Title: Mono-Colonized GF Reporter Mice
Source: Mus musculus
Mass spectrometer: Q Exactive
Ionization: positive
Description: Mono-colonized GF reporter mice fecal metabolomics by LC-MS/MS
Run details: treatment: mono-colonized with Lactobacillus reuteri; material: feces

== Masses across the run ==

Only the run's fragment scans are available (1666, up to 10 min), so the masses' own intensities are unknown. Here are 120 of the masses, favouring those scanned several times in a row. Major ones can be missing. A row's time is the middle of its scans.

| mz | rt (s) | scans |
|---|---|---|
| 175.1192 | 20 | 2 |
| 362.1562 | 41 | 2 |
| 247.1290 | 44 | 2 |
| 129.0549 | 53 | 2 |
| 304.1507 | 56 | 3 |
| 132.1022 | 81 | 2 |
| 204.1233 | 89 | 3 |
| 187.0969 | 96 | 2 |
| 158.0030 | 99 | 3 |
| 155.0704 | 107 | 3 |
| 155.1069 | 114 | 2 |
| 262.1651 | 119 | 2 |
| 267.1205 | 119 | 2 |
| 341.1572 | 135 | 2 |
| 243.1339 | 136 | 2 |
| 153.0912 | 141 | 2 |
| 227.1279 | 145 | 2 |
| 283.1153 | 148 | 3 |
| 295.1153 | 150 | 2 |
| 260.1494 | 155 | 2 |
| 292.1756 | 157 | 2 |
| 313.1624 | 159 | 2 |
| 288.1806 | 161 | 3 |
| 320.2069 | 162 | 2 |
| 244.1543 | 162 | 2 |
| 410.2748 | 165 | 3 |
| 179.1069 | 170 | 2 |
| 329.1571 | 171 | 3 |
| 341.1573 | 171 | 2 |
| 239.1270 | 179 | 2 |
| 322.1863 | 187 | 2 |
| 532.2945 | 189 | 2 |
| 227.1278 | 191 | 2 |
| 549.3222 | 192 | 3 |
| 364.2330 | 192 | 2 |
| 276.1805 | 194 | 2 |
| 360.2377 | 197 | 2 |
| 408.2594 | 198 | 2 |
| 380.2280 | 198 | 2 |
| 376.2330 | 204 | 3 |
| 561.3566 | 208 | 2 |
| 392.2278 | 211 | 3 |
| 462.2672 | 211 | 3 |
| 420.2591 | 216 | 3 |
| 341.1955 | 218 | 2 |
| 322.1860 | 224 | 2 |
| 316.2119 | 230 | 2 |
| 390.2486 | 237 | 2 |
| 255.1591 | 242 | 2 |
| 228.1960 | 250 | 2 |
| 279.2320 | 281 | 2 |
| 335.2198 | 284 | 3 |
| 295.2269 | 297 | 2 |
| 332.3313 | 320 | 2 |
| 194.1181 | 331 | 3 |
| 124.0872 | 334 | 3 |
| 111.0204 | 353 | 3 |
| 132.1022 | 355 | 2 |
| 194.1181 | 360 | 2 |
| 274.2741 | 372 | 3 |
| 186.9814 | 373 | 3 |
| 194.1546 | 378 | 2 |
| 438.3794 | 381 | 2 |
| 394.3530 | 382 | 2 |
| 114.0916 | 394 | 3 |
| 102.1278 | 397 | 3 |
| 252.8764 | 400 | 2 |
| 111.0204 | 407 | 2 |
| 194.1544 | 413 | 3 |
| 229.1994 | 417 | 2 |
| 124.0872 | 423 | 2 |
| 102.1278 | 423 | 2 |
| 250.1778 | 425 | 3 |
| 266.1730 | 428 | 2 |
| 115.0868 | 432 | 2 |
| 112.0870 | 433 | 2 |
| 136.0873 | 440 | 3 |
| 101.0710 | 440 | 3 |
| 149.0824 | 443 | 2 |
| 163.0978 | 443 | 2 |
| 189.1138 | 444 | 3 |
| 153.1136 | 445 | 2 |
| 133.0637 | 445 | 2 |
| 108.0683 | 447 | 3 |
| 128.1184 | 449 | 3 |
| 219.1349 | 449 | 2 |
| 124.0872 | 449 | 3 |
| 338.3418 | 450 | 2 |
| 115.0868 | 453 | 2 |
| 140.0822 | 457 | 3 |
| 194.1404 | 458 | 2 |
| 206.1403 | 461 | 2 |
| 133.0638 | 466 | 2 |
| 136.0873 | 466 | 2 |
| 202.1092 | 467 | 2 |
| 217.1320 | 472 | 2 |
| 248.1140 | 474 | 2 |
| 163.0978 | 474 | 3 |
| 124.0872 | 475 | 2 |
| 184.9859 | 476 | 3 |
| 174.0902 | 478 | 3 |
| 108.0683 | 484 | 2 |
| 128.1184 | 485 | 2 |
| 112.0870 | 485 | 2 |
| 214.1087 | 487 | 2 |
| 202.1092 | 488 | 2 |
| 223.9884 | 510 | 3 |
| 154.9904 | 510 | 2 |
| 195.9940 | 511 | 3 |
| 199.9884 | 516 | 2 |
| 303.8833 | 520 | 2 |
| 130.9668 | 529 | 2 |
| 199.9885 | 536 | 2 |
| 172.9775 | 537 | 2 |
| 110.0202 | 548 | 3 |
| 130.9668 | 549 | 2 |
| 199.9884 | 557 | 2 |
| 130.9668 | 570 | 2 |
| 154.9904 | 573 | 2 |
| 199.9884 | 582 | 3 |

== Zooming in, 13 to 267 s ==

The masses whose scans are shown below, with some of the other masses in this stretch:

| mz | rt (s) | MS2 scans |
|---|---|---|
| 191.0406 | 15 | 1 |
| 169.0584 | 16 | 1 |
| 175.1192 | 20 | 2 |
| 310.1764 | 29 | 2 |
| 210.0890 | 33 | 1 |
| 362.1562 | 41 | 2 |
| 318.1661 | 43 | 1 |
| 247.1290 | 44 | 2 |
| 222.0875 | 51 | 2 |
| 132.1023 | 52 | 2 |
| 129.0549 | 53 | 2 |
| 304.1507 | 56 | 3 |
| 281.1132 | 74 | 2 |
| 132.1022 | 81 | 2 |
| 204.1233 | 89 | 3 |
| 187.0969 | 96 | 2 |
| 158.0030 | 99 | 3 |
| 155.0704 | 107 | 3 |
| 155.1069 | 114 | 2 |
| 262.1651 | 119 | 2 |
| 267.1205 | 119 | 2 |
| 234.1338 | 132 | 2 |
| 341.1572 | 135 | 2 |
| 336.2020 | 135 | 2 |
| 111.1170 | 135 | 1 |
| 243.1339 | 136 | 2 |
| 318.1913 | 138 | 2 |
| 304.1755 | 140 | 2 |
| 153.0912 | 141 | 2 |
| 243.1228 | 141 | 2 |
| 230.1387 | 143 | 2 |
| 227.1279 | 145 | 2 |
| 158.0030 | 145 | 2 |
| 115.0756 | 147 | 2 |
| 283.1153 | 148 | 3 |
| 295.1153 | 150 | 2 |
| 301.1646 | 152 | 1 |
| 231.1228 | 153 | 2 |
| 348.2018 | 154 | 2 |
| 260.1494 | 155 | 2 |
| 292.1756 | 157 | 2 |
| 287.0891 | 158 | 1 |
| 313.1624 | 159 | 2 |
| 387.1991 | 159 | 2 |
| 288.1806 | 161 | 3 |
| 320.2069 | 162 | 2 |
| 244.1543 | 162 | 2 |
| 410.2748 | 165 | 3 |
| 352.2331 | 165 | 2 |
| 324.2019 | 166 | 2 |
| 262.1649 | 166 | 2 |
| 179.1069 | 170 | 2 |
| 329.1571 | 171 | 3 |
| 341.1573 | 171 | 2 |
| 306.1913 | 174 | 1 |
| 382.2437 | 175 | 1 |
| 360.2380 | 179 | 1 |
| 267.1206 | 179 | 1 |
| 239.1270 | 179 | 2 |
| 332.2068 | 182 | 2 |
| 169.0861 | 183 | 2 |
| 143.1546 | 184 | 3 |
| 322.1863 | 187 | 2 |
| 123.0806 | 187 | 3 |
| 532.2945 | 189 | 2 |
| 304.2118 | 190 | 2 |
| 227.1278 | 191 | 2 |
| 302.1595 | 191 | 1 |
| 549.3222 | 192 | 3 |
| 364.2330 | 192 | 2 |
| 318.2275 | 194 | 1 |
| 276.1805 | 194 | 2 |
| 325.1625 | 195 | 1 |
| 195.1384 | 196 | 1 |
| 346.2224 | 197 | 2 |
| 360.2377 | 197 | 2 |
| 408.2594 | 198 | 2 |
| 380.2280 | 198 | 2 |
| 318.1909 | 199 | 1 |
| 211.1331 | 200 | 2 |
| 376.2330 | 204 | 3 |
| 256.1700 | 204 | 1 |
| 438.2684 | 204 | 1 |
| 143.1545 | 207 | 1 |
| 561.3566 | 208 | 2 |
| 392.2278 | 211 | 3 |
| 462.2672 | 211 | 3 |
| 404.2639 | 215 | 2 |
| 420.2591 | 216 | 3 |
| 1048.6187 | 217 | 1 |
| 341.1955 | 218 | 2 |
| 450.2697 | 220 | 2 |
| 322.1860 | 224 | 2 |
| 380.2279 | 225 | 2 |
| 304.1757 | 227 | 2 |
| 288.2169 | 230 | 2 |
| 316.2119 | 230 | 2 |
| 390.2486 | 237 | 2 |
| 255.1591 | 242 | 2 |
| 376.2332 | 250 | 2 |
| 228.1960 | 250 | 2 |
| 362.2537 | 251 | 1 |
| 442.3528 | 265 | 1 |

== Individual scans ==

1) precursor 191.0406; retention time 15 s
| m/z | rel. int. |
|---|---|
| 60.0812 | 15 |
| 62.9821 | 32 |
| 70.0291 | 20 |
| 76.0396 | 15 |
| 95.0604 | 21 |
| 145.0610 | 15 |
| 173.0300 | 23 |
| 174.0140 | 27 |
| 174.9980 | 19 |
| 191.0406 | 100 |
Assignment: Neutral losses: NH3 to 174.0140, H2O to 173.0300.

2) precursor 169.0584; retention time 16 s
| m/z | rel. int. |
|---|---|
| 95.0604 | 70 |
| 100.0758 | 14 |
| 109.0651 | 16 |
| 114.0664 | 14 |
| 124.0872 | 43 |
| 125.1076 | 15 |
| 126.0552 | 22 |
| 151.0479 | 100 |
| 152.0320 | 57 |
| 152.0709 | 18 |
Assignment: Tentatively Glutamine, NC(=O)CCC(N)C(=O)O (C5H10N2O3, [M+Na]+). Estimated probability 0.54.
Peak assignments: 152.0320 C5H7NNaO3+ loss of NH3 | 151.0479 C5H8N2NaO2+ loss of H2O | 100.0758 C5H10NO+ loss of NNaO2 | 95.0604 C5H7N2+
Structure candidates for C5H10N2O3 [M+Na]+, most likely first: 0.54 Glutamine, NC(=O)CCC(N)C(=O)O | 0.03 Isoglutamine, NC(=O)C(N)CCC(=O)O | 0.43 none of these

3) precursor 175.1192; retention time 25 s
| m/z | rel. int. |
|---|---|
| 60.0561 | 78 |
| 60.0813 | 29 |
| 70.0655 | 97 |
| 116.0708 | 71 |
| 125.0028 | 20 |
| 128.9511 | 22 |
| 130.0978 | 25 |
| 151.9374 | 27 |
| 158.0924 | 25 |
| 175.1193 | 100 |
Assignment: Ion C6H15N4O2+, likely [M+H]+ of C6H14N4O2; structure open. Estimated probability 0.94.
Peak assignments: 175.1193 precursor | 158.0924 C6H12N3O2+ loss of NH3 | 130.0978 C5H12N3O+ loss of CH3NO | 116.0708 C5H10NO2+ loss of CH5N3 | 70.0655 C4H8N+ loss of C2H7N3O2 | 60.0813 C3H10N+ loss of C3H5N3O2
Structure candidates for C6H14N4O2 [M+H]+, most likely first: 0.26 Arginine, NC(N)=NCCCC(N)C(=O)O | 0.74 none of these

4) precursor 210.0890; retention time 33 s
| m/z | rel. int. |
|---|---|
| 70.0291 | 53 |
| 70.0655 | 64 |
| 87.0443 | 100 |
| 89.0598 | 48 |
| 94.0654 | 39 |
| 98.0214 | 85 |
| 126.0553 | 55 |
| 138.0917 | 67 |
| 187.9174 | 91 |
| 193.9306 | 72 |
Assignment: By mass alone: 138.0917 C8H12NO+, 126.0553 C6H8NO2+, 94.0654 C6H8N+, 89.0598 C4H9O2+, 87.0443 C4H7O2+, 70.0655 C4H8N+, 70.0291 C3H4NO+.

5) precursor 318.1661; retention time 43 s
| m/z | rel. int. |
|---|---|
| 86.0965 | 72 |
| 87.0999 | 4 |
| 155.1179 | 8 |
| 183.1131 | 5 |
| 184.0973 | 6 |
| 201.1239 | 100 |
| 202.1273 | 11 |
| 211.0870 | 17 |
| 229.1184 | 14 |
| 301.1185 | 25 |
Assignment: Ion C13H24N3O6+, likely [M+H]+ of C13H23N3O6; structure open. Estimated probability 1.00.
Peak assignments: 229.1184 C10H17N2O4+ loss of C3H7NO2 | 201.1239 C9H17N2O3+ loss of C4H7NO3 | 184.0973 C9H14NO3+ loss of C4H10N2O3 | 183.1131 C9H15N2O2+ loss of C4H9NO4 | 155.1179 C8H15N2O+ loss of C5H9NO5 | 86.0965 C5H12N+
Structure candidates for C13H23N3O6 [M+H]+, most likely first: 0.16 Asp-Ile-Ala, CCC(C)C(NC(=O)C(N)CC(=O)O)C(=O)NC(C)C(=O)O | 0.09 Leu-Asp-Ala, CC(C)CC(N)C(=O)NC(CC(=O)O)C(=O)NC(C)C(=O)O | 0.07 Asp-Leu-Ala, CC(C)CC(NC(=O)C(N)CC(=O)O)C(=O)NC(C)C(=O)O | 0.04 Ile-Asp-Ala, CCC(C)C(N)C(=O)NC(CC(=O)O)C(=O)NC(C)C(=O)O | 0.64 none of these

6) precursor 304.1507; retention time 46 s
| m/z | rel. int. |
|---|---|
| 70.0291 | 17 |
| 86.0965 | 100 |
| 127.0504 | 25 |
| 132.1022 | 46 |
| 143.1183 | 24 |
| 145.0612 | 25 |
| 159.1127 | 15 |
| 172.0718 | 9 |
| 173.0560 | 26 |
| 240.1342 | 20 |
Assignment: Ion C12H22N3O6+, likely [M+H]+ of C12H21N3O6; structure open. Estimated probability 0.99.
Peak assignments: 240.1342 C11H18N3O3+ loss of CH2O2 + H2O | 173.0560 C6H9N2O4+ loss of C6H13NO2 | 172.0718 C6H10N3O3+ loss of C6H12O3 | 159.1127 C7H15N2O2+ loss of C5H7NO4 | 145.0612 C5H9N2O3+ loss of C7H13NO3 | 143.1183 C7H15N2O+ loss of C5H7NO5 | 132.1022 C6H14NO2+ loss of C6H8N2O4 | 127.0504 C5H7N2O2+ loss of C7H15NO4 | 86.0965 C5H12N+ | 70.0291 C3H4NO+
Structure candidates for C12H21N3O6 [M+H]+, most likely first: 0.12 Asp-Gly-Ile, CCC(C)C(NC(=O)CNC(=O)C(N)CC(=O)O)C(=O)O | 0.05 Asp-Gly-Leu, CC(C)CC(NC(=O)CNC(=O)C(N)CC(=O)O)C(=O)O | 0.03 Gly-Asp-Ile, CCC(C)C(NC(=O)C(CC(=O)O)NC(=O)CN)C(=O)O | 0.80 none of these

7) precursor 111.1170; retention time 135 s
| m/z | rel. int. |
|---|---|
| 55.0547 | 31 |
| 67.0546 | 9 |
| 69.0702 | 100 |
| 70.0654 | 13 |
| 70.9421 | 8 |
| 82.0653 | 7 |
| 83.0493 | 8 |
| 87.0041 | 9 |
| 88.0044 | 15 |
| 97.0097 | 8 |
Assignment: Neutral losses: C3H6 to 69.0702, C4H8 to 55.0547. By mass alone: 69.0702 C5H9+, 67.0546 C5H7+, 55.0547 C4H7+.

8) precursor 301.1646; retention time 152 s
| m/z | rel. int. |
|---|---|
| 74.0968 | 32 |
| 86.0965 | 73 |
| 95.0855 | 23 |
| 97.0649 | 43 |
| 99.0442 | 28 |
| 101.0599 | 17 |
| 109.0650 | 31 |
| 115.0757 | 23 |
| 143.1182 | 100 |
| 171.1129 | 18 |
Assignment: By mass alone: 143.1182 C7H15N2O+, 115.0757 C6H11O2+, 109.0650 C7H9O+, 101.0599 C5H9O2+, 99.0442 C5H7O2+, 97.0649 C6H9O+, 95.0855 C7H11+, 86.0965 C5H12N+, 74.0968 C4H12N+.

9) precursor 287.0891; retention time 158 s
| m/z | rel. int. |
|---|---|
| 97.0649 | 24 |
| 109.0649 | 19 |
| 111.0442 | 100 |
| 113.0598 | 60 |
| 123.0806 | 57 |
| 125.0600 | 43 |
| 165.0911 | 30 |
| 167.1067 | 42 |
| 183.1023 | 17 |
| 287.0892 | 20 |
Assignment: Ion C11H20KO6+, likely [M+K]+ of C11H20O6; structure open. This ion alone may not settle the call. Estimated probability 0.71.
Peak assignments: 287.0892 precursor | 183.1023 C10H15O3+ | 167.1067 C10H15O2+ | 165.0911 C10H13O2+ | 125.0600 C7H9O2+ | 113.0598 C6H9O2+ loss of C5H11KO4 | 111.0442 C6H7O2+ | 109.0649 C7H9O+ | 97.0649 C6H9O+ loss of C5H11KO5

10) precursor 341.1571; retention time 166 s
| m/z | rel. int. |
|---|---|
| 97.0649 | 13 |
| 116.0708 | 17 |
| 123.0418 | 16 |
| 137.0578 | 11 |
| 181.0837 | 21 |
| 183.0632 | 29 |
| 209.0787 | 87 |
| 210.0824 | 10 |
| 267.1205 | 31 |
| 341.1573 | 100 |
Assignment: Tentative composition C15H26NaO7+. Estimated probability 0.59.
Peak assignments: 341.1573 precursor | 267.1205 C12H20NaO5+ loss of C3H6O2 | 209.0787 C9H14NaO4+ loss of C6H12O3 | 183.0632 C7H12NaO4+ loss of C8H14O3 | 181.0837 C8H14NaO3+ loss of C7H12O4 | 137.0578 C6H10NaO2+ | 123.0418 C5H8NaO2+ | 97.0649 C6H9O+

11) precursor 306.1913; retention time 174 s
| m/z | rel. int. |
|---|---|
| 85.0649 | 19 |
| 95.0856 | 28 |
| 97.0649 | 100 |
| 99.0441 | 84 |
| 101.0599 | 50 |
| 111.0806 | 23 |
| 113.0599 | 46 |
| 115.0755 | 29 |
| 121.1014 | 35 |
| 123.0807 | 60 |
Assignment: Ion C14H28NO6+, likely [M+NH4]+ of C14H24O6; structure open. Estimated probability 0.81.
Peak assignments: 121.1014 C9H13+ | 115.0755 C6H11O2+ loss of C8H17NO4 | 113.0599 C6H9O2+ loss of C8H19NO4 | 111.0806 C7H11O+ loss of C7H17NO5 | 101.0599 C5H9O2+ | 99.0441 C5H7O2+ | 97.0649 C6H9O+ | 95.0856 C7H11+ | 85.0649 C5H9O+

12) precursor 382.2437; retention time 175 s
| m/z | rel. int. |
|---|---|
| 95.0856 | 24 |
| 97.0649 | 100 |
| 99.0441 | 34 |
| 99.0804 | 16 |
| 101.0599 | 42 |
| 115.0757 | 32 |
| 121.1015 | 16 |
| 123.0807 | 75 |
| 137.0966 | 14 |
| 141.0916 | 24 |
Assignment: Ion C17H36NO8+, likely [M+NH4]+ of C17H32O8; structure open. Estimated probability 0.78.
Peak assignments: 141.0916 C8H13O2+ | 137.0966 C9H13O+ | 121.1015 C9H13+ | 115.0757 C6H11O2+ | 101.0599 C5H9O2+ | 99.0804 C6H11O+ | 99.0441 C5H7O2+ | 97.0649 C6H9O+ | 95.0856 C7H11+

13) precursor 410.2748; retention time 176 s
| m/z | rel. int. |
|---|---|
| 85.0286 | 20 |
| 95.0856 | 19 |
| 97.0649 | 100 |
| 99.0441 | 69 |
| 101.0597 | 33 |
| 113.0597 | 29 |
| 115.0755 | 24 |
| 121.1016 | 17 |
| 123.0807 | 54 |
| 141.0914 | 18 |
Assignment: Ion C19H40NO8+, likely [M+NH4]+ of C19H36O8; structure open. Estimated probability 0.79.
Peak assignments: 141.0914 C8H13O2+ | 121.1016 C9H13+ | 115.0755 C6H11O2+ | 113.0597 C6H9O2+ | 101.0597 C5H9O2+ | 99.0441 C5H7O2+ | 97.0649 C6H9O+ | 95.0856 C7H11+ | 85.0286 C4H5O2+

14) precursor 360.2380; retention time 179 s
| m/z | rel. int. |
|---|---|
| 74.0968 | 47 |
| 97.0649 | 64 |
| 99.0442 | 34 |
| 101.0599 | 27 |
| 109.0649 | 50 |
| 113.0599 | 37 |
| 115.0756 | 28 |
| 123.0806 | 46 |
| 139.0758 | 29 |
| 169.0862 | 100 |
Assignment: Ion formula C18H34NO6+; adduct and structure open. This scan alone may not settle the call. Estimated probability 0.91.
Peak assignments: 169.0862 C9H13O3+ loss of C9H21NO3 | 139.0758 C8H11O2+ | 115.0756 C6H11O2+ | 113.0599 C6H9O2+ | 109.0649 C7H9O+ | 101.0599 C5H9O2+ | 99.0442 C5H7O2+ | 97.0649 C6H9O+

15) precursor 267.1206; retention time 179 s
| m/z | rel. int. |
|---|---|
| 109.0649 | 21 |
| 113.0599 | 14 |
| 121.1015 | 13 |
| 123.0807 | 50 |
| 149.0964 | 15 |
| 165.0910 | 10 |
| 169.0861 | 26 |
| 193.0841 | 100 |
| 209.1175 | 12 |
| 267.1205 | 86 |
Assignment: Ion C12H20NaO5+, likely [M+Na]+ of C12H20O5; structure open. Estimated probability 0.79.
Peak assignments: 267.1205 precursor | 209.1175 C12H17O3+ | 193.0841 C9H14NaO3+ loss of C3H6O2 | 169.0861 C9H13O3+ loss of C3H7NaO2 | 165.0910 C10H13O2+ | 149.0964 C10H13O+ | 121.1015 C9H13+ loss of C3H7NaO5 | 113.0599 C6H9O2+ loss of C6H11NaO3 | 109.0649 C7H9O+ loss of C5H11NaO4

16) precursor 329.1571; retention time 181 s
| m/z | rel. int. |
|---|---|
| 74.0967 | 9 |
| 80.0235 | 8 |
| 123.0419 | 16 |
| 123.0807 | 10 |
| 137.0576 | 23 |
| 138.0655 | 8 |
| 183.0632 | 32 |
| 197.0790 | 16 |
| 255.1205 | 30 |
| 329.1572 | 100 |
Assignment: Ion C14H26NaO7+, likely [M+Na]+ of C14H26O7; structure open. Estimated probability 0.79.
Peak assignments: 329.1572 precursor | 255.1205 C11H20NaO5+ loss of C3H6O2 | 197.0790 C8H14NaO4+ loss of C6H12O3 | 183.0632 C7H12NaO4+ loss of C7H14O3 | 137.0576 C6H10NaO2+ loss of C8H16O5 | 123.0419 C5H8NaO2+

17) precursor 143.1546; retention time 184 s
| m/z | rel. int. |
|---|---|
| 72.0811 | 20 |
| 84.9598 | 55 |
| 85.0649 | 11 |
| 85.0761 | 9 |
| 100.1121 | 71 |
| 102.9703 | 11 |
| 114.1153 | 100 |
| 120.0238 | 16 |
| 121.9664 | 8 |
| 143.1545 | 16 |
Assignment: Ion C8H19N2+, likely [M+H]+ of C8H18N2; structure open. Estimated probability 0.74.
Peak assignments: 143.1545 precursor | 100.1121 C6H14N+ loss of C2H5N | 85.0761 C4H9N2+ loss of C4H10 | 72.0811 C4H10N+ loss of C4H9N

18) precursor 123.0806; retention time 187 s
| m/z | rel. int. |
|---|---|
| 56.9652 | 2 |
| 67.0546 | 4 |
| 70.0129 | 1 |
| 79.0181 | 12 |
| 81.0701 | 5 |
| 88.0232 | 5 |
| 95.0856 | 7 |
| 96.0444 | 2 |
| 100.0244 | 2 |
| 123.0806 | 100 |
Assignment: Ion C8H11O+, likely [M+H]+ of C8H10O; structure open. Estimated probability 0.85.
Peak assignments: 95.0856 C7H11+ loss of CO | 81.0701 C6H9+ loss of C2H2O | 79.0181 C5H3O+ loss of C3H8 | 67.0546 C5H7+ loss of C3H4O

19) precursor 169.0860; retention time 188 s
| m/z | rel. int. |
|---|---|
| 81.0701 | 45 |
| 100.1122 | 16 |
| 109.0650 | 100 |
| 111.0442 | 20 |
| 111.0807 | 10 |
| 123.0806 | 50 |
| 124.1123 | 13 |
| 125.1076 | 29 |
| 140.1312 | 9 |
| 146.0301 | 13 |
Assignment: Ion C9H13O3+, likely [M+H]+ of C9H12O3; structure open. Estimated probability 0.80.
Peak assignments: 111.0807 C7H11O+ loss of C2H2O2 | 111.0442 C6H7O2+ loss of C3H6O | 109.0650 C7H9O+ loss of C2H4O2 | 81.0701 C6H9+ loss of C3H4O3
Structure candidates for C9H12O3 [M+H]+, most likely first: 0.08 3-methyl-2-(3-oxobutyl)-2H-furan-5-one, CC(=O)CCC1OC(=O)C=C1C | 0.05 3,5-dimethyl-5-(2-oxopropyl)furan-2-one, CC(=O)CC1(C)C=C(C)C(=O)O1 | 0.04 CC(=O)CCC1=C(C)COC1=O (in silico) | 0.83 none of these

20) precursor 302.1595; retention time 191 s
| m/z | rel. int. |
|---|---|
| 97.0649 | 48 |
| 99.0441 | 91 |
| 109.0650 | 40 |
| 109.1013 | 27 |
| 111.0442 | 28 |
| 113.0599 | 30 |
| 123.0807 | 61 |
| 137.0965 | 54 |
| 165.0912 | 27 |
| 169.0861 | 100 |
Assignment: Ion C14H24NO6+, likely [M+NH4]+ of C14H20O6; structure open. Estimated probability 0.88.
Peak assignments: 169.0861 C9H13O3+ loss of C5H11NO3 | 165.0912 C10H13O2+ loss of C4H11NO4 | 137.0965 C9H13O+ loss of C5H11NO5 | 113.0599 C6H9O2+ loss of C8H15NO4 | 111.0442 C6H7O2+ loss of C8H17NO4 | 109.1013 C8H13+ loss of C6H11NO6 | 109.0650 C7H9O+ loss of C7H15NO5 | 99.0441 C5H7O2+ | 97.0649 C6H9O+

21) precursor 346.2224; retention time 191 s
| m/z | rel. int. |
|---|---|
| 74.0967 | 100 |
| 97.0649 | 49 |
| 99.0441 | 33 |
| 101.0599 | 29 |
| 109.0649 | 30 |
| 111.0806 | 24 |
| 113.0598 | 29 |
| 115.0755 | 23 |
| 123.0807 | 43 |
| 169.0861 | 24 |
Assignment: Tentative composition C17H32NO6+. This scan alone may not settle the call. Estimated probability 0.88.
Peak assignments: 169.0861 C9H13O3+ loss of C8H19NO3 | 115.0755 C6H11O2+ | 113.0598 C6H9O2+ | 111.0806 C7H11O+ | 109.0649 C7H9O+ | 101.0599 C5H9O2+ | 99.0441 C5H7O2+ | 97.0649 C6H9O+ | 74.0967 C4H12N+

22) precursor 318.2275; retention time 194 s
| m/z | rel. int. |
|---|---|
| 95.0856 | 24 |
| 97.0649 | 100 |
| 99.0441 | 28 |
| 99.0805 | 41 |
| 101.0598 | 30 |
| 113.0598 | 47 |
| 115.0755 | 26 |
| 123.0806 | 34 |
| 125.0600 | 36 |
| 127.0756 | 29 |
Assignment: Ion C16H32NO5+, likely [M+NH4]+ of C16H28O5; structure open. Estimated probability 0.87.
Peak assignments: 127.0756 C7H11O2+ loss of C9H21NO3 | 125.0600 C7H9O2+ | 115.0755 C6H11O2+ | 113.0598 C6H9O2+ | 101.0598 C5H9O2+ | 99.0805 C6H11O+ | 99.0441 C5H7O2+ | 97.0649 C6H9O+ | 95.0856 C7H11+

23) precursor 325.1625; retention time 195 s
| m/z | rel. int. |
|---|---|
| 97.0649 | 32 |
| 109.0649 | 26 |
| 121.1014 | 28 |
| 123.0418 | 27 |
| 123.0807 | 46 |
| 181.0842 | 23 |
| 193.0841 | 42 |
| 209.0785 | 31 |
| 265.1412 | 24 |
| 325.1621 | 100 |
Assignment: Neutral losses: C2H4O2 to 265.1412. By mass alone: 121.1014 C9H13+, 109.0649 C7H9O+, 97.0649 C6H9O+.

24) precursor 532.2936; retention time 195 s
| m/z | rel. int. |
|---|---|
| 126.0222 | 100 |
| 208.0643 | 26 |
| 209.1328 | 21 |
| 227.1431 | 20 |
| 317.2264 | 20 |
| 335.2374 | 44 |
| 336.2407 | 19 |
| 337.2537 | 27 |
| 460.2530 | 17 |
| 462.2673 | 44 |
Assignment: Ion C26H46NO8S+, likely [M+H]+ of C26H45NO8S; structure open. Estimated probability 0.84. Likely class: Steroids and steroid derivatives.
Peak assignments: 460.2530 C26H38NO4S+ | 337.2537 C24H33O+ | 335.2374 C24H31O+ | 317.2264 C24H29+ | 227.1431 C16H19O+ | 209.1328 C16H17+ | 208.0643 C7H14NO4S+ | 126.0222 C2H8NO3S+
Structure candidates for C26H45NO8S [M+H]+, most likely first: 0.06 CC(CCC(=O)NCCS(=O)(=O)O)C1CCC2(O)C3C(O)CC4CC(O)CC(O)C4(C)C3CCC12C | 0.05 CC(CCC(=O)NCCS(=O)(=O)O)C1CCC2C3C(O)C(O)C4CC(O)CCC4(C)C3CC(O)C12C (in silico) | 0.03 CC(CCC(=O)NCCS(=O)(=O)O)C1CCC2C3C(O)CC4C(O)C(O)CCC4(C)C3CC(O)C12C | 0.86 none of these

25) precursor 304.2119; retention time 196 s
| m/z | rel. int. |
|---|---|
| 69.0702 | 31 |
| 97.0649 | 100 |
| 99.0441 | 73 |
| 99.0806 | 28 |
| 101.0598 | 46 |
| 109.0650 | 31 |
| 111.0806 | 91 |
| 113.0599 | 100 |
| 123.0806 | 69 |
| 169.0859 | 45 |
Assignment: Ion C15H30NO5+, likely [M+NH4]+ of C15H26O5; structure open. Estimated probability 0.86.
Peak assignments: 113.0599 C6H9O2+ loss of C9H21NO3 | 111.0806 C7H11O+ loss of C8H19NO4 | 109.0650 C7H9O+ | 101.0598 C5H9O2+ | 99.0806 C6H11O+ | 99.0441 C5H7O2+ | 97.0649 C6H9O+ | 69.0702 C5H9+

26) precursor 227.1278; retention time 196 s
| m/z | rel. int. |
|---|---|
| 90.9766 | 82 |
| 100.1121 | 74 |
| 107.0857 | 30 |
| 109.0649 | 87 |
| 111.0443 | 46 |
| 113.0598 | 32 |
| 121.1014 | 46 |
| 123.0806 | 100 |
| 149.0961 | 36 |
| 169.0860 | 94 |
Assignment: Ion C12H19O4+, likely [M+H]+ of C12H18O4; structure open. Estimated probability 0.81.
Peak assignments: 169.0860 C9H13O3+ loss of C3H6O | 149.0961 C10H13O+ loss of C2H6O3 | 121.1014 C9H13+ loss of C3H6O4 | 113.0598 C6H9O2+ loss of C6H10O2 | 111.0443 C6H7O2+ loss of C6H12O2 | 109.0649 C7H9O+ loss of C5H10O3 | 107.0857 C8H11+ loss of C4H8O4

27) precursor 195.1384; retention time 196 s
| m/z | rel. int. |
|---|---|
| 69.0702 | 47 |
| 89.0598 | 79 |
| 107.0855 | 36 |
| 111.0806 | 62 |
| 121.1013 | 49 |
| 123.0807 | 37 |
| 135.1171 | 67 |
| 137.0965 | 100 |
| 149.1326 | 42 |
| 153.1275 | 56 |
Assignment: Ion C12H19O2+, likely [M+H]+ of C12H18O2; structure open. Estimated probability 0.87.
Peak assignments: 153.1275 C10H17O+ loss of C2H2O | 149.1326 C11H17+ loss of CH2O2 | 137.0965 C9H13O+ loss of C3H6O | 135.1171 C10H15+ loss of C2H4O2 | 121.1013 C9H13+ loss of C3H6O2 | 111.0806 C7H11O+ loss of C5H8O | 107.0855 C8H11+ loss of C4H8O2 | 69.0702 C5H9+ loss of C7H10O2

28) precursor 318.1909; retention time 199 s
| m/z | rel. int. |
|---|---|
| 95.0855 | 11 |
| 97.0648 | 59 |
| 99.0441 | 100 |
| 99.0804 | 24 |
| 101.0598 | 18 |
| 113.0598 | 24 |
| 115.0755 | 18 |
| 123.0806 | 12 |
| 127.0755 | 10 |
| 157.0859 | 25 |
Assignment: Ion C15H28NO6+, likely [M+NH4]+ of C15H24O6; structure open. Estimated probability 0.87.
Peak assignments: 157.0859 C8H13O3+ loss of C7H15NO3 | 127.0755 C7H11O2+ loss of C8H17NO4 | 115.0755 C6H11O2+ | 113.0598 C6H9O2+ | 101.0598 C5H9O2+ | 99.0804 C6H11O+ | 99.0441 C5H7O2+ | 97.0648 C6H9O+ | 95.0855 C7H11+
Structure candidates for C15H24O6 [M+NH4]+, most likely first: 0.11 CC=COC1C(C2COC(C)(C)O2)OC2OC(C)(C)OC21 | 0.89 none of these

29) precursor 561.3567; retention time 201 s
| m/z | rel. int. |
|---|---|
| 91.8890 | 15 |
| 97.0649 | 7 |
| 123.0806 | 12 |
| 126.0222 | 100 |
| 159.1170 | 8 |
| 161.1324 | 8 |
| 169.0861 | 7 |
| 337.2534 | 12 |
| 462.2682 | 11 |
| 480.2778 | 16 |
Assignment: Tentative composition C28H53N2O7S+. Estimated probability 0.58.
Peak assignments: 480.2778 C26H42NO5S+ | 462.2682 C26H40NO4S+ | 337.2534 C16H37N2O3S+ | 169.0861 C9H13O3+ | 161.1324 C12H17+ | 159.1170 C12H15+ | 126.0222 C2H8NO3S+ | 97.0649 C6H9O+
Structure candidates for C28H49NO7S [M+NH4]+, most likely first: 0.38 CCC1C(O)C2C3CCC(C(C)CCC(=O)NCCS(=O)(=O)O)C3(C)CC(O)C2C2(C)CCC(O)CC12 | 0.06 CC(CC(C)C1CCC2C3C(O)C(C)C4CC(O)CCC4(C)C3CC(O)C12C)C(=O)NCCS(=O)(=O)O | 0.56 none of these

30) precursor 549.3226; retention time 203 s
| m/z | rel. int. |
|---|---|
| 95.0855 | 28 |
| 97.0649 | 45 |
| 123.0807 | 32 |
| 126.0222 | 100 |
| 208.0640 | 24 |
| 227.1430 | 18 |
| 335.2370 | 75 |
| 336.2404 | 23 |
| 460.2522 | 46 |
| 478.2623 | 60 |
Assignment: Appears at about the same time as scan 24, and the two masses fit one molecule, C26H45NO8S, as [M+H]+ there and [M+NH4]+ here. The ion is then C26H49N2O8S+.
Peak assignments: 478.2623 C26H40NO5S+ | 460.2522 C26H38NO4S+ | 227.1430 C16H19O+ | 208.0640 C7H14NO4S+ | 126.0222 C2H8NO3S+ | 97.0649 C6H9O+ | 95.0855 C7H11+
Structure candidates for C26H45NO8S [M+NH4]+, most likely first: 0.10 CC(CCC(=O)NCCS(=O)(=O)O)C1CCC2C3C(O)CC4C(O)C(O)CCC4(C)C3CC(O)C12C | 0.90 none of these

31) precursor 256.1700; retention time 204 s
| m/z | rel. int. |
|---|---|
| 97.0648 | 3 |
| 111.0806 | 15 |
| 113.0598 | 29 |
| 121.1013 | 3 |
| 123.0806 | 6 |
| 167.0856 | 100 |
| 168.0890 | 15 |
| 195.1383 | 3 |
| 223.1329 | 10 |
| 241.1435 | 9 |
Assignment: Tentative composition C17H22NO+. Estimated probability 0.60.
Peak assignments: 167.0856 C13H11+ loss of C4H11NO | 111.0806 C7H11O+ loss of C10H11N

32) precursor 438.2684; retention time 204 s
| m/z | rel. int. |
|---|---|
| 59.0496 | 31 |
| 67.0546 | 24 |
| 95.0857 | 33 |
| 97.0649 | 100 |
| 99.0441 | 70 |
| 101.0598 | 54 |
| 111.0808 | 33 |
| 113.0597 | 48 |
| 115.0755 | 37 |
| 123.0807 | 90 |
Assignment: Ion C20H40NO9+, likely [M+NH4]+ of C20H36O9; structure open. Estimated probability 0.79.
Peak assignments: 115.0755 C6H11O2+ | 113.0597 C6H9O2+ | 111.0808 C7H11O+ | 101.0598 C5H9O2+ | 99.0441 C5H7O2+ | 97.0649 C6H9O+ | 95.0857 C7H11+ | 67.0546 C5H7+ | 59.0496 C3H7O+

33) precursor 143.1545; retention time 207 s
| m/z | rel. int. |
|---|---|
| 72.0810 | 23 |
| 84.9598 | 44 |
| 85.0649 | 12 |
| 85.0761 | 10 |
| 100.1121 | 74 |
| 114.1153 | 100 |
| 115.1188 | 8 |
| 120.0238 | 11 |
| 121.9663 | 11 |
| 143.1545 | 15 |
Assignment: Ion C8H19N2+, likely [M+H]+ of C8H18N2; structure open. Estimated probability 0.74.
Peak assignments: 143.1545 precursor | 100.1121 C6H14N+ loss of C2H5N | 85.0761 C4H9N2+ loss of C4H10 | 72.0810 C4H10N+ loss of C4H9N

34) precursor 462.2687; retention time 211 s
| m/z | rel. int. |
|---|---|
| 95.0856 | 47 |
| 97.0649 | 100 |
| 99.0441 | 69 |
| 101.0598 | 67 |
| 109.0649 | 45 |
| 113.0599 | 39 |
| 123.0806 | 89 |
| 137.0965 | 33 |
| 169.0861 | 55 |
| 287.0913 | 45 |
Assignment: Tentative composition C26H40NO4S+. Possibly formed in the source. Estimated probability 0.79.
Peak assignments: 169.0861 C9H13O3+ | 137.0965 C9H13O+ | 113.0599 C6H9O2+ | 109.0649 C7H9O+ | 101.0598 C5H9O2+ | 99.0441 C5H7O2+ | 97.0649 C6H9O+ | 95.0856 C7H11+

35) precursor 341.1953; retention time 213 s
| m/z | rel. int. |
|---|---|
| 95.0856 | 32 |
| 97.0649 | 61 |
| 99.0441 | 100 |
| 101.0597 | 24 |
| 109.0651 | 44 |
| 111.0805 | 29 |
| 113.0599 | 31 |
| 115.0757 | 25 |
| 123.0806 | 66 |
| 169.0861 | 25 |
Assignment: Tentative composition C18H29O6+. Estimated probability 0.80.
Peak assignments: 169.0861 C9H13O3+ loss of C9H16O3 | 115.0757 C6H11O2+ | 113.0599 C6H9O2+ | 111.0805 C7H11O+ | 109.0651 C7H9O+ | 101.0597 C5H9O2+ | 99.0441 C5H7O2+ | 97.0649 C6H9O+ | 95.0856 C7H11+

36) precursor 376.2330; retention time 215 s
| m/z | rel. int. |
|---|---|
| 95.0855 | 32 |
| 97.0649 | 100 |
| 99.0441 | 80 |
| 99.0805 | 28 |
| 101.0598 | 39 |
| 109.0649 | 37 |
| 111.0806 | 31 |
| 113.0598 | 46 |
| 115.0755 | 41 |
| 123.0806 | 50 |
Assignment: Tentative composition C18H34NO7+. Estimated probability 0.76.
Peak assignments: 115.0755 C6H11O2+ | 113.0598 C6H9O2+ | 111.0806 C7H11O+ | 109.0649 C7H9O+ | 101.0598 C5H9O2+ | 99.0805 C6H11O+ | 99.0441 C5H7O2+ | 97.0649 C6H9O+ | 95.0855 C7H11+

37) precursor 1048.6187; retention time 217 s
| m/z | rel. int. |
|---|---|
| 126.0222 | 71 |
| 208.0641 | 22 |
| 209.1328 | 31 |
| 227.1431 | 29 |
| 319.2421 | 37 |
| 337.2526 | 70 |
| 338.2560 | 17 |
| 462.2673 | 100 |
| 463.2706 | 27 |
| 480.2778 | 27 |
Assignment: [2M+NH4]+ of C26H45NO7S; probably Taurocholic acid, CC(CCC(=O)NCCS(=O)(=O)O)C1CCC2C3C(O)CC4CC(O)CCC4(C)C3CC(O)C12C or a near isomer. Estimated probability 0.75. Likely class: Steroids and steroid derivatives. This ion alone may not settle the call.
Peak assignments: 227.1431 C16H19O+ | 208.0641 C7H14NO4S+ | 126.0222 C2H8NO3S+

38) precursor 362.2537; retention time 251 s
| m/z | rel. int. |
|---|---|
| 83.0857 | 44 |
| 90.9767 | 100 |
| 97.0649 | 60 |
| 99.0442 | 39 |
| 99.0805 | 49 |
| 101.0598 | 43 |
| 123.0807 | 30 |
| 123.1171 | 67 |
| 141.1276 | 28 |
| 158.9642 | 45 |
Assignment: Ion C18H36NO6+, likely [M+NH4]+ of C18H32O6; structure open. Estimated probability 0.94.
Peak assignments: 141.1276 C9H17O+ | 123.1171 C9H15+ | 101.0598 C5H9O2+ | 99.0805 C6H11O+ | 99.0442 C5H7O2+ | 97.0649 C6H9O+ | 83.0857 C6H11+

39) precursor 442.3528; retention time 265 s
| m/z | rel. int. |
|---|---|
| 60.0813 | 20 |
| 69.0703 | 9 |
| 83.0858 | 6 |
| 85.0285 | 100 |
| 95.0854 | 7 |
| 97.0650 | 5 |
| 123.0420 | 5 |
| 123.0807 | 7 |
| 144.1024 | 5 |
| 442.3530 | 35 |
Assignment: Level 3: CAR 18:1;O | C25H47NO5 | [M+H]+.
Peak assignments: 442.3530 precursor | 144.1024 C7H14NO2+ | 97.0650 C6H9O+ | 95.0854 C7H11+ | 85.0285 C4H5O2+ | 83.0858 C6H11+ | 69.0703 C5H9+ | 60.0813 C3H10N+

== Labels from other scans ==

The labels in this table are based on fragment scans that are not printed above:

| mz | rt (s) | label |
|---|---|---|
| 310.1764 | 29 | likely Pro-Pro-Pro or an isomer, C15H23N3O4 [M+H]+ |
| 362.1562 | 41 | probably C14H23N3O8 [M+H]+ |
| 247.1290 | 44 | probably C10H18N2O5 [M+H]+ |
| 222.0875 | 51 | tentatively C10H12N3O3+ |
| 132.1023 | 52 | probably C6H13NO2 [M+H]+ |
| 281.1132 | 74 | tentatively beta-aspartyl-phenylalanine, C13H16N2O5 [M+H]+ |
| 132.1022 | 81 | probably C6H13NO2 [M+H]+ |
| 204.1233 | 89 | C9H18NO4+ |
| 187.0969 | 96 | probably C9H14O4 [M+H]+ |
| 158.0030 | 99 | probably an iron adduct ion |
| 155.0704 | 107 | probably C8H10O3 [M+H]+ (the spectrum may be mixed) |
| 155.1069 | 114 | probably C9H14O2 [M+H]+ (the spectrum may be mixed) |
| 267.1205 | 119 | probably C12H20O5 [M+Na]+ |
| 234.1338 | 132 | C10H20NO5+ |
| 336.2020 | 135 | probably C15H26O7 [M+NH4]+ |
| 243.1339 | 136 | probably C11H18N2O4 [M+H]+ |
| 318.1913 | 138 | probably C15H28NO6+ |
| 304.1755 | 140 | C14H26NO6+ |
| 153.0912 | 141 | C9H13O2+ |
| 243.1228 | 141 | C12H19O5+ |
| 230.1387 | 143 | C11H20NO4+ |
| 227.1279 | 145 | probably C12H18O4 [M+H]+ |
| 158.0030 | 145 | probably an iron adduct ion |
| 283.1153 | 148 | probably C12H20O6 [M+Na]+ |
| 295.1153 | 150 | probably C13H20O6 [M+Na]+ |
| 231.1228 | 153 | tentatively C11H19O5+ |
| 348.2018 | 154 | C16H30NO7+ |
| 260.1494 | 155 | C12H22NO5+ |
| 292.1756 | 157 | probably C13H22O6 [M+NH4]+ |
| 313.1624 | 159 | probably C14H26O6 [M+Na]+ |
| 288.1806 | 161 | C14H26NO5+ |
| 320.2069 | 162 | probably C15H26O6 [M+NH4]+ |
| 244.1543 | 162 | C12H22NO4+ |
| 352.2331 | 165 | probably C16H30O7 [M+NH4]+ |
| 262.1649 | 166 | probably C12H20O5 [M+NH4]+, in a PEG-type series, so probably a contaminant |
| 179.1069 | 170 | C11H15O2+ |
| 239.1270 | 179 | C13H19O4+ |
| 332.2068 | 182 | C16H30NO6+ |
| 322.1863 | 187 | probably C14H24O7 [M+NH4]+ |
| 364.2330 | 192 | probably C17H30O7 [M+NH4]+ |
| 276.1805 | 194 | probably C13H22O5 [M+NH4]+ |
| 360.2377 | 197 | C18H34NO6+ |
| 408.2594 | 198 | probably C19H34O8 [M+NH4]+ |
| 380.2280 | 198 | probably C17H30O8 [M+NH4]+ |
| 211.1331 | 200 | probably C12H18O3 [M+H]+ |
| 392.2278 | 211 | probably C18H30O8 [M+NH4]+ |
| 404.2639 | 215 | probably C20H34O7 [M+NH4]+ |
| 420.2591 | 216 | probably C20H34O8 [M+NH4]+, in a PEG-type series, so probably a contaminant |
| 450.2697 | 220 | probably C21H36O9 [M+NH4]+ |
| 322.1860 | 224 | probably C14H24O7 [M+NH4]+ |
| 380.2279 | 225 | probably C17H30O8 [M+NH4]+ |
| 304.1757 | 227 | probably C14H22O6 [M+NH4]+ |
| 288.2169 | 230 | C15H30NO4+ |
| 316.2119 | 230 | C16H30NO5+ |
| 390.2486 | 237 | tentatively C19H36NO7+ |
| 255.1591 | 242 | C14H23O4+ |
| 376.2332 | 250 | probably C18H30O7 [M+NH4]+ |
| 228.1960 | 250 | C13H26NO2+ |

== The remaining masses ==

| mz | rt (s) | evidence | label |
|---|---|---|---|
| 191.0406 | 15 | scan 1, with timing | probably [M+2Na-H]+ of the molecule that gives 169.0584 (tentatively Glutamine) |
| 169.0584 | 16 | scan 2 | tentatively Glutamine, C5H10N2O3 [M+Na]+ |
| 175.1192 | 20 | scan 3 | probably C6H14N4O2 [M+H]+ |
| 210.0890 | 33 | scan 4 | unknown |
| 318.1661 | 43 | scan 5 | probably C13H23N3O6 [M+H]+ |
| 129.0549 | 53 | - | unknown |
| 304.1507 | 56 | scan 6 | probably C12H21N3O6 [M+H]+ |
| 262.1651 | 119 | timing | probably [M+NH4]+ of the molecule that gives 267.1205 (C12H20O5) |
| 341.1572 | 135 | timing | probably [M+Na]+ of the molecule that gives 336.2020 (C15H26O7) |
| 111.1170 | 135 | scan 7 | unknown |
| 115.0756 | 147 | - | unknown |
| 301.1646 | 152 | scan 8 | unknown |
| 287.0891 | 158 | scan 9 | probably C11H20O6 [M+K]+ |
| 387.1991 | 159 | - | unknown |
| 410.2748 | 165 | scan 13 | probably C19H36O8 [M+NH4]+ |
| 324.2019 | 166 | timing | probably [M+NH4]+ of the molecule that gives 329.1571 (C14H26O7) |
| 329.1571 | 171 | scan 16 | probably C14H26O7 [M+Na]+ |
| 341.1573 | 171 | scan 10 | tentatively C15H26NaO7+ |
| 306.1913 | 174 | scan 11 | probably C14H24O6 [M+NH4]+, in a PEG-type series, so probably a contaminant |
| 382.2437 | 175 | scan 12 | probably C17H32O8 [M+NH4]+ |
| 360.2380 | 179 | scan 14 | probably C18H34NO6+ |
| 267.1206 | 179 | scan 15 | probably C12H20O5 [M+Na]+ |
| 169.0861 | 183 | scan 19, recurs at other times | probably C9H12O3 [M+H]+ (perhaps background, or a peak's tail) |
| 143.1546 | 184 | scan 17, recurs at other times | probably C8H18N2 [M+H]+ (perhaps background, or a peak's tail) |
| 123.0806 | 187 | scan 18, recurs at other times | probably C8H10O [M+H]+ (perhaps background, or a peak's tail) |
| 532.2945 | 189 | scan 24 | probably C26H45NO8S [M+H]+ |
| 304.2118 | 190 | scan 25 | probably C15H26O5 [M+NH4]+ |
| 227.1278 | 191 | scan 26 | probably C12H18O4 [M+H]+ |
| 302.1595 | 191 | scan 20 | probably C14H20O6 [M+NH4]+ |
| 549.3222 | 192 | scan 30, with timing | probably [M+NH4]+ of the molecule that gives 532.2945 (C26H45NO8S) |
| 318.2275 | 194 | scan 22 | probably C16H28O5 [M+NH4]+ |
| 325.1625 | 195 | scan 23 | unknown |
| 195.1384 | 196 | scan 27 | probably C12H18O2 [M+H]+ |
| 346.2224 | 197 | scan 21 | tentatively C17H32NO6+ |
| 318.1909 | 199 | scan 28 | probably C15H24O6 [M+NH4]+ |
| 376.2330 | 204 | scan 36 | tentatively C18H34NO7+, in a PEG-type series, so probably a contaminant |
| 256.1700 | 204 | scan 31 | tentatively C17H22NO+ |
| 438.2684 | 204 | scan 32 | probably C20H36O9 [M+NH4]+ |
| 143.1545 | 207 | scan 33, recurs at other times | probably C8H18N2 [M+H]+ (perhaps background, or a peak's tail) |
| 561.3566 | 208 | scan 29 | tentatively C28H53N2O7S+ |
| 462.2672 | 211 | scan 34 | tentatively C26H40NO4S+ |
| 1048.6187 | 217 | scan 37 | likely Taurocholic acid or an isomer, C26H45NO7S [2M+NH4]+ |
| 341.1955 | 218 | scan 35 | tentatively C18H29O6+ |
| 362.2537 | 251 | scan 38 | probably C18H32O6 [M+NH4]+ |
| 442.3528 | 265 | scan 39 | CAR 18:1;O, C25H47NO5 [M+H]+ |

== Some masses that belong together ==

- At 16 s, 2 masses probably come from one molecule, tentatively Glutamine (C5H10N2O3): 169.0584 [M+Na]+ and 191.0406 [M+2Na-H]+.
- At 119 s, 2 masses probably come from one molecule, C12H20O5: 267.1205 [M+Na]+ and 262.1651 [M+NH4]+.
- At 135 s, 2 masses probably come from one molecule, C15H26O7: 336.2020 [M+NH4]+ and 341.1572 [M+Na]+.
- At 171 s, 2 masses probably come from one molecule, C14H26O7: 329.1571 [M+Na]+ and 324.2019 [M+NH4]+.
- At 189 s, 2 masses probably come from one molecule, C26H45NO8S: 532.2945 [M+H]+ and 549.3222 [M+NH4]+.